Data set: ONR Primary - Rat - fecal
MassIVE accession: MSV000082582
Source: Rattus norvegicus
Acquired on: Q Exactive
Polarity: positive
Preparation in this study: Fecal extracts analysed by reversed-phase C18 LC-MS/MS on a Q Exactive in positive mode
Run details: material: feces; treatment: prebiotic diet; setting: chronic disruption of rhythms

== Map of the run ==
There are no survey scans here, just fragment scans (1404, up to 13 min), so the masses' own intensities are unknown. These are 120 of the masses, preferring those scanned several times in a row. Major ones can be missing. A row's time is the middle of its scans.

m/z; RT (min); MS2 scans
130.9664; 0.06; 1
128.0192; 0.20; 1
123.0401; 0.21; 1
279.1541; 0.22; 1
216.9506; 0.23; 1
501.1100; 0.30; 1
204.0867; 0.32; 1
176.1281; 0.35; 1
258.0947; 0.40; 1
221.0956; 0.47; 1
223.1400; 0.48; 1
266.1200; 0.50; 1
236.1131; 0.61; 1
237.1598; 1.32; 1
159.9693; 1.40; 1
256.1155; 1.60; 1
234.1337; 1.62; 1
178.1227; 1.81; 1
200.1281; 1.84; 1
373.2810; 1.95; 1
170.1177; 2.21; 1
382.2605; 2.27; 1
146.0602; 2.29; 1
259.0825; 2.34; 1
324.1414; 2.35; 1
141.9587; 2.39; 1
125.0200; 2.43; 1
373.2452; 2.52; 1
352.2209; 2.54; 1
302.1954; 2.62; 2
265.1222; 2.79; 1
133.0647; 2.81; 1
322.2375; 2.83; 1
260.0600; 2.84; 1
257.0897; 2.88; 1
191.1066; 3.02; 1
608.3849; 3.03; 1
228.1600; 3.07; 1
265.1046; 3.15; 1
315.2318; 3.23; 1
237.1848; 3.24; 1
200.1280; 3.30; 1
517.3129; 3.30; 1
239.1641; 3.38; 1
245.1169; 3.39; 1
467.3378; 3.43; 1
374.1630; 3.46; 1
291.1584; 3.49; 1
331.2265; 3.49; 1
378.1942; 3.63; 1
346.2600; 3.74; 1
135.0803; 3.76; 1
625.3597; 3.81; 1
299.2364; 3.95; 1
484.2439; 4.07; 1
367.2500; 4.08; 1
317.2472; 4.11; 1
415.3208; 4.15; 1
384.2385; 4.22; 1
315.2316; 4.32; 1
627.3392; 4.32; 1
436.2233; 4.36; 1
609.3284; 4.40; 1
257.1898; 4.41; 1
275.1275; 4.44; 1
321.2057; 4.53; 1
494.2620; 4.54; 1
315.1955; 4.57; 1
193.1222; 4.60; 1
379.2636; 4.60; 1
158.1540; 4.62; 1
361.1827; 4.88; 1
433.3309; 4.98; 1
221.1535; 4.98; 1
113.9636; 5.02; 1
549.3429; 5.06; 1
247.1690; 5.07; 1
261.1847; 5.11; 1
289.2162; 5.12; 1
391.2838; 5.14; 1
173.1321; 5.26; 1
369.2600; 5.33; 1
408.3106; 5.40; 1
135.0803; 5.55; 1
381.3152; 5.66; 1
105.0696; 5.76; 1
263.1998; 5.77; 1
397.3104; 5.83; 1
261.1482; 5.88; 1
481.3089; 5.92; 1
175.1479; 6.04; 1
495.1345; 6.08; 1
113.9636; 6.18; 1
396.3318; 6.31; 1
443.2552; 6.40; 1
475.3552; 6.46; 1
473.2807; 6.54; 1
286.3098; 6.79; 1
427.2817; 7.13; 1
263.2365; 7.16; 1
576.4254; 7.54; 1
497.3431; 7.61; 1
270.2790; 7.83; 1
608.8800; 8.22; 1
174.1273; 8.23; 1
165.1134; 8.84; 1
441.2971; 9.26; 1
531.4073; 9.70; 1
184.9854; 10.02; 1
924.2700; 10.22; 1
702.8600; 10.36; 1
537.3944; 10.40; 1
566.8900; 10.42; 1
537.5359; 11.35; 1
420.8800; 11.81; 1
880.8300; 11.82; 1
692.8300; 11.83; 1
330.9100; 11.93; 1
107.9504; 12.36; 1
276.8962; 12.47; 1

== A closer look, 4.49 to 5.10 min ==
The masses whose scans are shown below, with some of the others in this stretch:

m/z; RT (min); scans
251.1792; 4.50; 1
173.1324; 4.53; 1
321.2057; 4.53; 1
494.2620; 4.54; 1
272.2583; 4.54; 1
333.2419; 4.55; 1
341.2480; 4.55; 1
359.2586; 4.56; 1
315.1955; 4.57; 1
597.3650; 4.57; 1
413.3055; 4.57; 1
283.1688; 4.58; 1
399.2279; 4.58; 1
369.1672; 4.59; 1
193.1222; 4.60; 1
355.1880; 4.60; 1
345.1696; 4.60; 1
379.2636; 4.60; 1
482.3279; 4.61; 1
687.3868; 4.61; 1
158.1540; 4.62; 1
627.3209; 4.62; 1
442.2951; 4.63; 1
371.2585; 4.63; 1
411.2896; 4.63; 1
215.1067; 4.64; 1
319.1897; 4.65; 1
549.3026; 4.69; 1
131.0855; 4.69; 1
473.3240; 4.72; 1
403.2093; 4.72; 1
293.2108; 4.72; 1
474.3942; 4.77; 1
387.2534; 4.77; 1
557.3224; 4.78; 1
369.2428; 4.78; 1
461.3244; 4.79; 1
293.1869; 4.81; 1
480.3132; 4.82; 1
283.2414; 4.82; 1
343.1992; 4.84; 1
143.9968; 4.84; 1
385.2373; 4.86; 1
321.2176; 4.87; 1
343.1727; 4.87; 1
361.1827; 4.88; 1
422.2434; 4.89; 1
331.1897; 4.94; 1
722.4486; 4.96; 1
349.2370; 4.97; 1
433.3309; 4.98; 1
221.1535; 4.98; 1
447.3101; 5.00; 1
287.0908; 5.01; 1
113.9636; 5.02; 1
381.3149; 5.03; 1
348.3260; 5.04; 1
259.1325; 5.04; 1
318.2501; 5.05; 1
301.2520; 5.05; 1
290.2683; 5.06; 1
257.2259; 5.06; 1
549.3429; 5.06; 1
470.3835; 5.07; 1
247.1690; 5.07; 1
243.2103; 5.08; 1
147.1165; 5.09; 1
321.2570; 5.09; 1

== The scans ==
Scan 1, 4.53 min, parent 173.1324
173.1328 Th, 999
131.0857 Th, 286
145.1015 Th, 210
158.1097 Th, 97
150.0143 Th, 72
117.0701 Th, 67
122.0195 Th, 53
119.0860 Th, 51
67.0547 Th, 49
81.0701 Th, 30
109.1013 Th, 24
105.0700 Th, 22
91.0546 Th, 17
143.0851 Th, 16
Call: The ion is C13H17+.
Assigned peaks: 173.1328 C13H17+ (precursor); 158.1097 C12H14+•; 145.1015 C11H13+ (C2H4 lost); 143.0851 C11H11+ (C2H6 lost); 131.0857 C10H11+ (C3H6 lost); 119.0860 C9H11+ (C4H6 lost); 117.0701 C9H9+ (C4H8 lost); 109.1013 C8H13+ (C5H4 lost); 105.0700 C8H9+ (C5H8 lost); 91.0546 C7H7+ (C6H10 lost); 81.0701 C6H9+ (C7H8 lost); 67.0547 C5H7+

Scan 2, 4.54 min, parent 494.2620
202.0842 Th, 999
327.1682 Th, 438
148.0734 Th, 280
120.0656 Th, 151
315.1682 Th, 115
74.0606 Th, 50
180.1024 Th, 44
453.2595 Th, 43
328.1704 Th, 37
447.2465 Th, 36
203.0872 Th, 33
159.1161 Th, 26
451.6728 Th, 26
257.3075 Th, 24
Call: Best ion formula, uncertain: C26H37N3NaO5+. Another ion of the same compound would help confirm this.
Assigned peaks: 327.1682 C17H24N2NaO3+; 315.1682 C16H24N2NaO3+; 202.0842 C10H13NNaO2+; 180.1024 C10H14NO2+; 148.0734 C7H11NNaO+; 120.0656 C4H10NO3+; 74.0606 C3H8NO+

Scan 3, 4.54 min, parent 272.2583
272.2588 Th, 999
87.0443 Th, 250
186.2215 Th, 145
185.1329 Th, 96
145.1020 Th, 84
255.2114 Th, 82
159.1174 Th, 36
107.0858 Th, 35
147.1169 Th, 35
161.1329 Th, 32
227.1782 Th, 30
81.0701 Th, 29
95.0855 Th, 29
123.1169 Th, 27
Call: The ion is C16H34NO2+.
Ranked candidates for C16H34NO2 [M]+: 3-carboxypropyl-decyl-dimethylazanium, CCCCCCCCCC[N+](C)(C)CCCC(=O)O 12%; 2-acetyloxyethyl-decyl-dimethylazanium, CCCCCCCCCC[N+](C)(C)CCOC(C)=O 6%; other 82%
Assigned peaks: 272.2588 C16H34NO2+ (precursor); 186.2215 C12H28N+ (C4H6O2 lost); 147.1169 C11H15+; 123.1169 C9H15+; 107.0858 C8H11+; 95.0855 C7H11+; 87.0443 C4H7O2+; 81.0701 C6H9+

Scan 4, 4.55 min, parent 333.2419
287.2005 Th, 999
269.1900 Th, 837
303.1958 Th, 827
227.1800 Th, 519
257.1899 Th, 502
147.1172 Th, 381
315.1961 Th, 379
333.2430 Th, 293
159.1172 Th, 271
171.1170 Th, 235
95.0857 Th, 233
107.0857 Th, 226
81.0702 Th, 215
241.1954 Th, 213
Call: The ion is C21H33O3+.
Assigned peaks: 333.2430 C21H33O3+ (precursor); 303.1958 C19H27O3+ (C2H6 lost); 287.2005 C19H27O2+ (C2H6O lost); 269.1900 C19H25O+; 257.1899 C18H25O+ (C3H8O2 lost); 241.1954 C18H25+ (C3H8O3 lost); 227.1800 C17H23+; 171.1170 C13H15+; 159.1172 C12H15+; 147.1172 C11H15+; 107.0857 C8H11+; 95.0857 C7H11+; 81.0702 C6H9+

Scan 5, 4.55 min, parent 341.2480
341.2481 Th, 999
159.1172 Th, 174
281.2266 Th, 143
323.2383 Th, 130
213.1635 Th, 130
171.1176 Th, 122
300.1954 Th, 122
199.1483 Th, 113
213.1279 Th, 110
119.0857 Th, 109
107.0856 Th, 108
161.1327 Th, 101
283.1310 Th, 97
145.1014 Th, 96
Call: The ion is C23H33O2+.
Assigned peaks: 341.2481 C23H33O2+ (precursor); 323.2383 C23H31O+ (H2O lost); 281.2266 C21H29+ (C2H4O2 lost); 213.1635 C16H21+; 213.1279 C15H17O+; 199.1483 C15H19+; 171.1176 C13H15+; 161.1327 C12H17+; 159.1172 C12H15+; 145.1014 C11H13+; 119.0857 C9H11+; 107.0856 C8H11+

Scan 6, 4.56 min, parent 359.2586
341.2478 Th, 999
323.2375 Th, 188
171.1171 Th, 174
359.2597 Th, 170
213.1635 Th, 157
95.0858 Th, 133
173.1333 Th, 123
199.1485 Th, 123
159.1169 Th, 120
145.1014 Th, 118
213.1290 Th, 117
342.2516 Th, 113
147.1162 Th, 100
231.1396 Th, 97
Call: The ion is C23H35O3+.
Assigned peaks: 359.2597 C23H35O3+ (precursor); 341.2478 C23H33O2+ (H2O lost); 323.2375 C23H31O+ (2 H2O lost); 213.1635 C16H21+; 199.1485 C15H19+; 173.1333 C13H17+; 171.1171 C13H15+; 159.1169 C12H15+; 147.1162 C11H15+; 145.1014 C11H13+; 95.0858 C7H11+

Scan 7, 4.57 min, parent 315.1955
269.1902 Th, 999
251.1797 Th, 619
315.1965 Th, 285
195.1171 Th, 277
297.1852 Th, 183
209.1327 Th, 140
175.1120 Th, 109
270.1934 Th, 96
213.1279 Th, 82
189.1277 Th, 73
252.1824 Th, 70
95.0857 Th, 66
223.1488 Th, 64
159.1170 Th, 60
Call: The ion is C20H27O3+. Likely class: Prenol lipids.
Assigned peaks: 315.1965 C20H27O3+ (precursor); 297.1852 C20H25O2+ (H2O lost); 269.1902 C19H25O+ (CH2O2 lost); 251.1797 C19H23+ (CH2O2 + H2O lost); 223.1488 C17H19+ (C3H8O3 lost); 213.1279 C15H17O+; 209.1327 C16H17+; 195.1171 C15H15+; 189.1277 C13H17O+; 175.1120 C12H15O+; 159.1170 C12H15+; 95.0857 C7H11+

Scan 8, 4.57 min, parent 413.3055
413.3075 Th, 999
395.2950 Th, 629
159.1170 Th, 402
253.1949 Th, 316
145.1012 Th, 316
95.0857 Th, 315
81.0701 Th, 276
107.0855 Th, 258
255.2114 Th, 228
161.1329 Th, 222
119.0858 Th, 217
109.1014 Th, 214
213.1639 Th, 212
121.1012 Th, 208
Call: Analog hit: diosgenin | CC1CCC2(OC1)OC1CC3C4CC=C5CC(O)CCC5(C)C4CCC3(C)C1C2C | [M+H-H2O]+ | delta +15.9949 | +O. That gives C27H41O3+. Probably an extra oxygen (hydroxylated or oxidized form); the site is not known. The formula is firmer than the structure.
Assigned peaks: 413.3075 C27H41O3+ (precursor); 395.2950 C27H39O2+ (H2O lost); 253.1949 C19H25+; 213.1639 C16H21+; 161.1329 C12H17+; 159.1170 C12H15+; 145.1012 C11H13+; 121.1012 C9H13+; 119.0858 C9H11+; 109.1014 C8H13+; 107.0855 C8H11+; 95.0857 C7H11+; 81.0701 C6H9+

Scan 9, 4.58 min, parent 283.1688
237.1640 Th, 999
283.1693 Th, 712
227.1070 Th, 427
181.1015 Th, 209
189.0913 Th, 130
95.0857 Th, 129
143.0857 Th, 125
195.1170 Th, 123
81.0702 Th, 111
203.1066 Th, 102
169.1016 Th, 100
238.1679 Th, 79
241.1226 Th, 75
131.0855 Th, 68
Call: The ion is C19H23O2+.
Assigned peaks: 283.1693 C19H23O2+ (precursor); 241.1226 C16H17O2+ (C3H6 lost); 237.1640 C18H21+ (CH2O2 lost); 227.1070 C15H15O2+ (C4H8 lost); 203.1066 C13H15O2+ (C6H8 lost); 195.1170 C15H15+ (C4H8O2 lost); 189.0913 C12H13O2+ (C7H10 lost); 181.1015 C14H13+; 169.1016 C13H13+; 143.0857 C11H11+; 131.0855 C10H11+; 95.0857 C7H11+; 81.0702 C6H9+

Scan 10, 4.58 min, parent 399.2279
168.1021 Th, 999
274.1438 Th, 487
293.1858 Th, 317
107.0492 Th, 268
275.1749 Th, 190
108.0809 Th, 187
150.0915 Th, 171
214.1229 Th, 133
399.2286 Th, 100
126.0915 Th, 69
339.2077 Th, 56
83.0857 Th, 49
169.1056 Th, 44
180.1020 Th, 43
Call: Ion C23H31N2O4+, likely [M+H]+ of C23H30N2O4; structure open.
Assigned peaks: 399.2286 C23H31N2O4+ (precursor); 339.2077 C21H27N2O2+ (C2H4O2 lost); 293.1858 C16H25N2O3+; 275.1749 C16H23N2O2+; 274.1438 C16H20NO3+; 214.1229 C14H16NO+; 180.1020 C10H14NO2+; 168.1021 C9H14NO2+; 150.0915 C9H12NO+; 126.0915 C7H12NO+; 108.0809 C7H10N+; 107.0492 C7H7O+; 83.0857 C6H11+

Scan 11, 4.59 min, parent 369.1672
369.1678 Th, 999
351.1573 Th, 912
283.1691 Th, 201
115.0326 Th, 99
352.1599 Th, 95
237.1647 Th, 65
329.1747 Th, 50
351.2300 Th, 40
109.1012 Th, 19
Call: Ion C20H26NaO5+, likely [M+Na]+ of C20H26O5; structure open.
Assigned peaks: 369.1678 C20H26NaO5+ (precursor); 351.1573 C20H24NaO4+ (H2O lost); 329.1747 C20H25O4+ (HNaO lost); 283.1691 C19H23O2+ (CH3NaO3 lost); 237.1647 C18H21+

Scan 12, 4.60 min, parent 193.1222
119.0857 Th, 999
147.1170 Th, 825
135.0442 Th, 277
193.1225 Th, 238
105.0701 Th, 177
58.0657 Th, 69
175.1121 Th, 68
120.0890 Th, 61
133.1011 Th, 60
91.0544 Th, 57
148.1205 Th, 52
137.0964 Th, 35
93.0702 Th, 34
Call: Ion C12H17O2+, likely [M+H]+ of C12H16O2; structure open.
Assigned peaks: 193.1225 C12H17O2+ (precursor); 175.1121 C12H15O+ (H2O lost); 147.1170 C11H15+ (CH2O2 lost); 135.0442 C8H7O2+ (C4H10 lost); 133.1011 C10H13+ (C2H4O2 lost); 119.0857 C9H11+ (C3H6O2 lost); 105.0701 C8H9+ (C4H8O2 lost); 91.0544 C7H7+

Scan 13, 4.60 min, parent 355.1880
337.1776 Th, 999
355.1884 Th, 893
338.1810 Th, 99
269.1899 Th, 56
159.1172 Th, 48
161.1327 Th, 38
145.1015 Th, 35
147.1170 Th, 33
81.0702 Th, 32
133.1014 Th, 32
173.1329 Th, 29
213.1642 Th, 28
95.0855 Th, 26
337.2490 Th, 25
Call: Ion C20H28NaO4+, likely [M+Na]+ of C20H28O4; structure open.
Assigned peaks: 355.1884 C20H28NaO4+ (precursor); 337.1776 C20H26NaO3+ (H2O lost); 269.1899 C19H25O+ (CH3NaO3 lost); 159.1172 C12H15+

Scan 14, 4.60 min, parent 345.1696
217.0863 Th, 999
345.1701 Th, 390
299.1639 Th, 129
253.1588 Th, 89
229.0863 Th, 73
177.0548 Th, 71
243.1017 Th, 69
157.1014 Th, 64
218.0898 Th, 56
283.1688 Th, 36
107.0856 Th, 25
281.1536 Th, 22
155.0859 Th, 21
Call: The ion is C20H25O5+. Likely class: Prenol lipids.
Assigned peaks: 345.1701 C20H25O5+ (precursor); 299.1639 C19H23O3+ (CH2O2 lost); 253.1588 C18H21O+ (C2H4O4 lost); 243.1017 C15H15O3+; 229.0863 C14H13O3+; 217.0863 C13H13O3+; 177.0548 C10H9O3+; 157.1014 C12H13+

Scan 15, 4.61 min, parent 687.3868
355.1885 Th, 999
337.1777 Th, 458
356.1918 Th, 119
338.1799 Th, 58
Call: Appears at about the same time as scan 13, and the two masses fit one molecule, C20H28O4, as [M+Na]+ there and [2M+Na]+ here. So this ion is probably C40H56NaO8+.
Assigned peaks: 355.1885 C20H28NaO4+; 337.1777 C20H26NaO3+

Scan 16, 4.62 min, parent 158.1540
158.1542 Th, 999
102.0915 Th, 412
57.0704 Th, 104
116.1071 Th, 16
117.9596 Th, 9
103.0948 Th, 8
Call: Ion C9H20NO+, likely [M+H]+ of C9H19NO; structure open.
Assigned peaks: 158.1542 C9H20NO+ (precursor); 102.0915 C5H12NO+ (C4H8 lost); 57.0704 C4H9+

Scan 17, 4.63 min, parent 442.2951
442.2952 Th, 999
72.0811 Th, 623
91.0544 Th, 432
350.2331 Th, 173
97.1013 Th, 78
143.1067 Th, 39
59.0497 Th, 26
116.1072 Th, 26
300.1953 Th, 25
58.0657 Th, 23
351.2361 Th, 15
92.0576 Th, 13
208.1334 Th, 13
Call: Best ion formula, uncertain: C27H40NO4+.
Ranked candidates for C27H40NO4 [M]+: CC(C)(CC(C)(C)c1ccc(OCCOCC[N+](C)(C)Cc2ccccc2)cc1)C(=O)O (in silico) 12%; other 88%
Assigned peaks: 442.2952 C27H40NO4+ (precursor); 350.2331 C20H32NO4+ (C7H8 lost); 143.1067 C8H15O2+; 116.1072 C6H14NO+; 97.1013 C7H13+; 91.0544 C7H7+; 72.0811 C4H10N+; 59.0497 C3H7O+

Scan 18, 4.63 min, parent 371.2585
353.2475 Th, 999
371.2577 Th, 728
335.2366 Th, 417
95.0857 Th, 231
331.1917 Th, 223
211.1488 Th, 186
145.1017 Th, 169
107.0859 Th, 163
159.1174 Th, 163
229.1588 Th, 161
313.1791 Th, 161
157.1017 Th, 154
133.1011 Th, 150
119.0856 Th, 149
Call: The ion is C24H35O3+.
Assigned peaks: 371.2577 C24H35O3+ (precursor); 353.2475 C24H33O2+ (H2O lost); 335.2366 C24H31O+ (2 H2O lost); 313.1791 C20H25O3+ (C4H10 lost); 229.1588 C16H21O+; 211.1488 C16H19+; 159.1174 C12H15+; 157.1017 C12H13+; 145.1017 C11H13+; 133.1011 C10H13+; 119.0856 C9H11+; 107.0859 C8H11+; 95.0857 C7H11+

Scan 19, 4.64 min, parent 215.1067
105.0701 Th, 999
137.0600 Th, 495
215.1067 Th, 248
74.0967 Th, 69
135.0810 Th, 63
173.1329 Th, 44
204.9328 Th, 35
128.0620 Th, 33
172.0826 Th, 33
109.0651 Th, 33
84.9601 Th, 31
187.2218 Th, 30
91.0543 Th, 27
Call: The ion is C14H15O2+.
Assigned peaks: 215.1067 C14H15O2+ (precursor); 137.0600 C8H9O2+ (C6H6 lost); 135.0810 C9H11O+ (C5H4O lost); 105.0701 C8H9+

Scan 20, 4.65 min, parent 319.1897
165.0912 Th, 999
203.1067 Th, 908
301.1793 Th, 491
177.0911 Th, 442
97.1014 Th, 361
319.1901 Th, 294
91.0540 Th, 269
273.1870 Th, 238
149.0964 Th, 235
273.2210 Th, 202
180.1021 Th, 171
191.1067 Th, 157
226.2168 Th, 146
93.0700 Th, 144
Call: The ion is C19H27O4+.
Assigned peaks: 319.1901 C19H27O4+ (precursor); 301.1793 C19H25O3+ (H2O lost); 203.1067 C13H15O2+; 191.1067 C12H15O2+; 177.0911 C11H13O2+; 165.0912 C10H13O2+; 149.0964 C10H13O+; 97.1014 C7H13+; 93.0700 C7H9+; 91.0540 C7H7+

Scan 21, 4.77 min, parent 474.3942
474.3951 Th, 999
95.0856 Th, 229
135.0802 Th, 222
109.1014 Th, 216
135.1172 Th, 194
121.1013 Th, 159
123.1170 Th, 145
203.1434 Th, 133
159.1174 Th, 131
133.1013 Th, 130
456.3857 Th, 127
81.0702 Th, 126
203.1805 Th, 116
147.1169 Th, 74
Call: The ion is C30H52NO3+.
Assigned peaks: 474.3951 C30H52NO3+ (precursor); 456.3857 C30H50NO2+ (H2O lost); 203.1805 C15H23+; 203.1434 C14H19O+; 159.1174 C12H15+; 147.1169 C11H15+; 135.1172 C10H15+; 135.0802 C9H11O+; 133.1013 C10H13+; 123.1170 C9H15+; 121.1013 C9H13+; 109.1014 C8H13+; 95.0856 C7H11+; 81.0702 C6H9+

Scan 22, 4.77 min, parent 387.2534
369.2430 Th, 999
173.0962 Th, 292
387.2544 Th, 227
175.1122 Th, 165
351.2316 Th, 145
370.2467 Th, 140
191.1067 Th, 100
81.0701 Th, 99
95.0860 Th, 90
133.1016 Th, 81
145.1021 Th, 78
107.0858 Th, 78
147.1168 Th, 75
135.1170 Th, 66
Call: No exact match. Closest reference: Muricholic acid, CC(CCC(=O)O)C1CCC2C3C(O)C(O)C4CC(O)CCC4(C)C3CCC12C ([M+H-2H2O]+ 373.2737), shifted by +13.9793 (+O -H2). That gives C24H35O4+. The formula is firmer than the structure.
Assigned peaks: 387.2544 C24H35O4+ (precursor); 369.2430 C24H33O3+ (H2O lost); 351.2316 C24H31O2+ (2 H2O lost); 191.1067 C12H15O2+; 175.1122 C12H15O+; 173.0962 C12H13O+; 147.1168 C11H15+; 145.1021 C11H13+; 135.1170 C10H15+; 133.1016 C10H13+; 107.0858 C8H11+; 95.0860 C7H11+; 81.0701 C6H9+

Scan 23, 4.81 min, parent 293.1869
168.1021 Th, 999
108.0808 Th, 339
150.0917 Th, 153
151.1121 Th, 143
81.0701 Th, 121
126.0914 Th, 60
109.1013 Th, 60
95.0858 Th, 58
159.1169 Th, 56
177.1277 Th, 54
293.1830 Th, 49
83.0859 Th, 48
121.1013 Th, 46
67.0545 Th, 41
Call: Best ion formula, uncertain: C16H25N2O3+. A better scan would help confirm this.
Assigned peaks: 293.1830 C16H25N2O3+ (precursor); 177.1277 C12H17O+; 168.1021 C9H14NO2+; 159.1169 C12H15+; 151.1121 C10H15O+; 150.0917 C9H12NO+; 126.0914 C7H12NO+; 121.1013 C9H13+; 109.1013 C8H13+; 108.0808 C7H10N+; 95.0858 C7H11+; 83.0859 C6H11+; 81.0701 C6H9+; 67.0545 C5H7+

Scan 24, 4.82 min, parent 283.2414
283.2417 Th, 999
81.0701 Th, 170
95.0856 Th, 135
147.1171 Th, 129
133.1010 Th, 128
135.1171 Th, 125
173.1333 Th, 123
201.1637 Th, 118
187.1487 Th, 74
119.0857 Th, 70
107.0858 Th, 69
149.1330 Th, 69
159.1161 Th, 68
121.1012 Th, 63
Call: The ion is C21H31+.
Ranked candidates for C21H34O2 [M+H-2H2O]+: C=CC1CCC2C3C(O)CC4CC(O)CCC4(C)C3CCC12C 13%; C=CC1CCC2C3CCC4CC(O)CCC4(C)C3CC(O)C12C 7%; other 80%
Assigned peaks: 283.2417 C21H31+ (precursor); 201.1637 C15H21+ (C6H10 lost); 187.1487 C14H19+ (C7H12 lost); 173.1333 C13H17+; 159.1161 C12H15+; 149.1330 C11H17+; 147.1171 C11H15+; 135.1171 C10H15+; 133.1010 C10H13+; 121.1012 C9H13+; 119.0857 C9H11+; 107.0858 C8H11+; 95.0856 C7H11+; 81.0701 C6H9+

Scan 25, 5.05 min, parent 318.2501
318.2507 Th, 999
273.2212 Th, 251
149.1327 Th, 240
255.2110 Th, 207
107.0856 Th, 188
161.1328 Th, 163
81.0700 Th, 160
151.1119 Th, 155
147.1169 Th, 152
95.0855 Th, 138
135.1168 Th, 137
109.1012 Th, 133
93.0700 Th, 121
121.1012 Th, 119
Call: Best ion formula, uncertain: C21H33O2+. What was isolated is the M+1 isotope of that ion.

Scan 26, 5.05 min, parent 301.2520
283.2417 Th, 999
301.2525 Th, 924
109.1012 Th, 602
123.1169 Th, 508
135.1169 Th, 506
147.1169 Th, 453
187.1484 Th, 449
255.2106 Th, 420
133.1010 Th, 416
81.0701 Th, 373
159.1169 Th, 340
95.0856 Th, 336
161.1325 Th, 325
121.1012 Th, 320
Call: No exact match. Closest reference: 22R-hydroxycholesterol (LMST01010086), CC(C)CCC(O)C(C)C1CCC2C3CC=C4CC(O)CCC4(C)C3CCC12C ([M+H-H2O]+ 385.3465), shifted by -84.0939 (-C6H12). That gives C21H33O+. Treat the relationship as a lead only.
Assigned peaks: 301.2525 C21H33O+ (precursor); 283.2417 C21H31+ (H2O lost); 255.2106 C19H27+ (C2H6O lost); 187.1484 C14H19+; 161.1325 C12H17+; 159.1169 C12H15+; 147.1169 C11H15+; 135.1169 C10H15+; 133.1010 C10H13+; 123.1169 C9H15+; 121.1012 C9H13+; 109.1012 C8H13+; 95.0856 C7H11+; 81.0701 C6H9+

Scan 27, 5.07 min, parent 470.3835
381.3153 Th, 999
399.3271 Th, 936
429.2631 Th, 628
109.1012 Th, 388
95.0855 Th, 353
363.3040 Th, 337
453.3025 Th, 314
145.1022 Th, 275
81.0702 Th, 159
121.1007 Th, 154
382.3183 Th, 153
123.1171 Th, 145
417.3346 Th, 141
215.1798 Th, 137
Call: Ion C27H52NO5+, likely [M+NH4]+ of C27H48O5; structure open. Likely class: Steroids and steroid derivatives.
Ranked candidates for C27H48O5 [M+NH4]+: 5beta-Bufol, CC(CCCC(C)(O)CO)C1CCC2C3C(O)CC4CC(O)CCC4(C)C3CC(O)C12C 9%; 5alpha-cholestan-3beta,6alpha,8beta,15alpha,24S-triol, CC(C)C(O)CCC(C)C1CC(O)C2C1(C)CCC1C3(C)CCC(O)CC3C(O)CC12O 6%; other 85%
Assigned peaks: 399.3271 C27H43O2+; 381.3153 C27H41O+; 215.1798 C16H23+; 145.1022 C11H13+; 123.1171 C9H15+; 121.1007 C9H13+; 109.1012 C8H13+; 95.0855 C7H11+; 81.0702 C6H9+

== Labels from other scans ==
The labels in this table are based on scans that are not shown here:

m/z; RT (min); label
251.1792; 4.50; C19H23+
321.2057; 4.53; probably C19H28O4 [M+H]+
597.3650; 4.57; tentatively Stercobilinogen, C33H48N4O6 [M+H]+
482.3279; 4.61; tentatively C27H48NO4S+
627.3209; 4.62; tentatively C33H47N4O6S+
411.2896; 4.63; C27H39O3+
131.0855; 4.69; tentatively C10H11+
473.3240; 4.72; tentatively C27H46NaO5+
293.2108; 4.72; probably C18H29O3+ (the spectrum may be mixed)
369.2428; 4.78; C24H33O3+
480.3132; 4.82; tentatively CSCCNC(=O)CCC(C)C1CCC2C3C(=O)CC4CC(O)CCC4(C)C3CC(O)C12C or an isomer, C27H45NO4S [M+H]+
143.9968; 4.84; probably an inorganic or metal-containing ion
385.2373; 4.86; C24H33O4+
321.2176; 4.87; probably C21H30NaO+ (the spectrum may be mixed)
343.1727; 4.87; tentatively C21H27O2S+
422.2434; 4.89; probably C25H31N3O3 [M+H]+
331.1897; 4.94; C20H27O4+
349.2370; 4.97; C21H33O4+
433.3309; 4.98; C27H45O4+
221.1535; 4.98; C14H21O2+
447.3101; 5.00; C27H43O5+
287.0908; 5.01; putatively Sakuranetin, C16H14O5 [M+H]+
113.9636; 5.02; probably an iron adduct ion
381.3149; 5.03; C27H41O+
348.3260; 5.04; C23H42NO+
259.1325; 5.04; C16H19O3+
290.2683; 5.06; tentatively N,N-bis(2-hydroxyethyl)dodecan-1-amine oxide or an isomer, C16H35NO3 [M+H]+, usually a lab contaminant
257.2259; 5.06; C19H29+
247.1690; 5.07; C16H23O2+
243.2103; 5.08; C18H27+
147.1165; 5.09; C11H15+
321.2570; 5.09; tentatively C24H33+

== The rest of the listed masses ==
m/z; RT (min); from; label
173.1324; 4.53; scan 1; C13H17+
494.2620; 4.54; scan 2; tentatively C26H37N3NaO5+
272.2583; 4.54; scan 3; C16H34NO2+
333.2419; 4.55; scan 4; C21H33O3+
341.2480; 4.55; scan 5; C23H33O2+
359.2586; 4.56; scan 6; C23H35O3+
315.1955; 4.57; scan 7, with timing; probably [M+H-H2O]+ of the molecule that gives 355.1880 (C20H28O4)
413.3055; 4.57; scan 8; C27H41O3+
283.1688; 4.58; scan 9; C19H23O2+
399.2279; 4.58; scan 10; probably C23H30N2O4 [M+H]+
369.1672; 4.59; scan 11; probably C20H26O5 [M+Na]+
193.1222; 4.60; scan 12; probably C12H16O2 [M+H]+
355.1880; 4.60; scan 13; probably C20H28O4 [M+Na]+
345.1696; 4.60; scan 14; C20H25O5+
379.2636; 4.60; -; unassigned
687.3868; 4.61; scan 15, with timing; probably [2M+Na]+ of the molecule that gives 355.1880 (C20H28O4)
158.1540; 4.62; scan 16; probably C9H19NO [M+H]+
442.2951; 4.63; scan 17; tentatively C27H40NO4+
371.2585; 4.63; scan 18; C24H35O3+
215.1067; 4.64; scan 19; C14H15O2+
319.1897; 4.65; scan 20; C19H27O4+
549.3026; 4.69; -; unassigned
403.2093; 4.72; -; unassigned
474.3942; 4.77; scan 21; C30H52NO3+
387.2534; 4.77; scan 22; C24H35O4+
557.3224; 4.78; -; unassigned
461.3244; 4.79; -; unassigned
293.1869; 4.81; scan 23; tentatively C16H25N2O3+
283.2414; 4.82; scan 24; C21H31+
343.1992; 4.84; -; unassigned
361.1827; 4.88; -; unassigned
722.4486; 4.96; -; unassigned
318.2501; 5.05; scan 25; perhaps an isotope peak of C21H33O2+
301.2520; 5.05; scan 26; C21H33O+
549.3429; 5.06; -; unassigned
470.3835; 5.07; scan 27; probably C27H48O5 [M+NH4]+

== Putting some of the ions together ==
- At 4.60 min, 3 masses probably come from one molecule, C20H28O4: 355.1880 [M+Na]+, 315.1955 [M+H-H2O]+ and 687.3868 [2M+Na]+.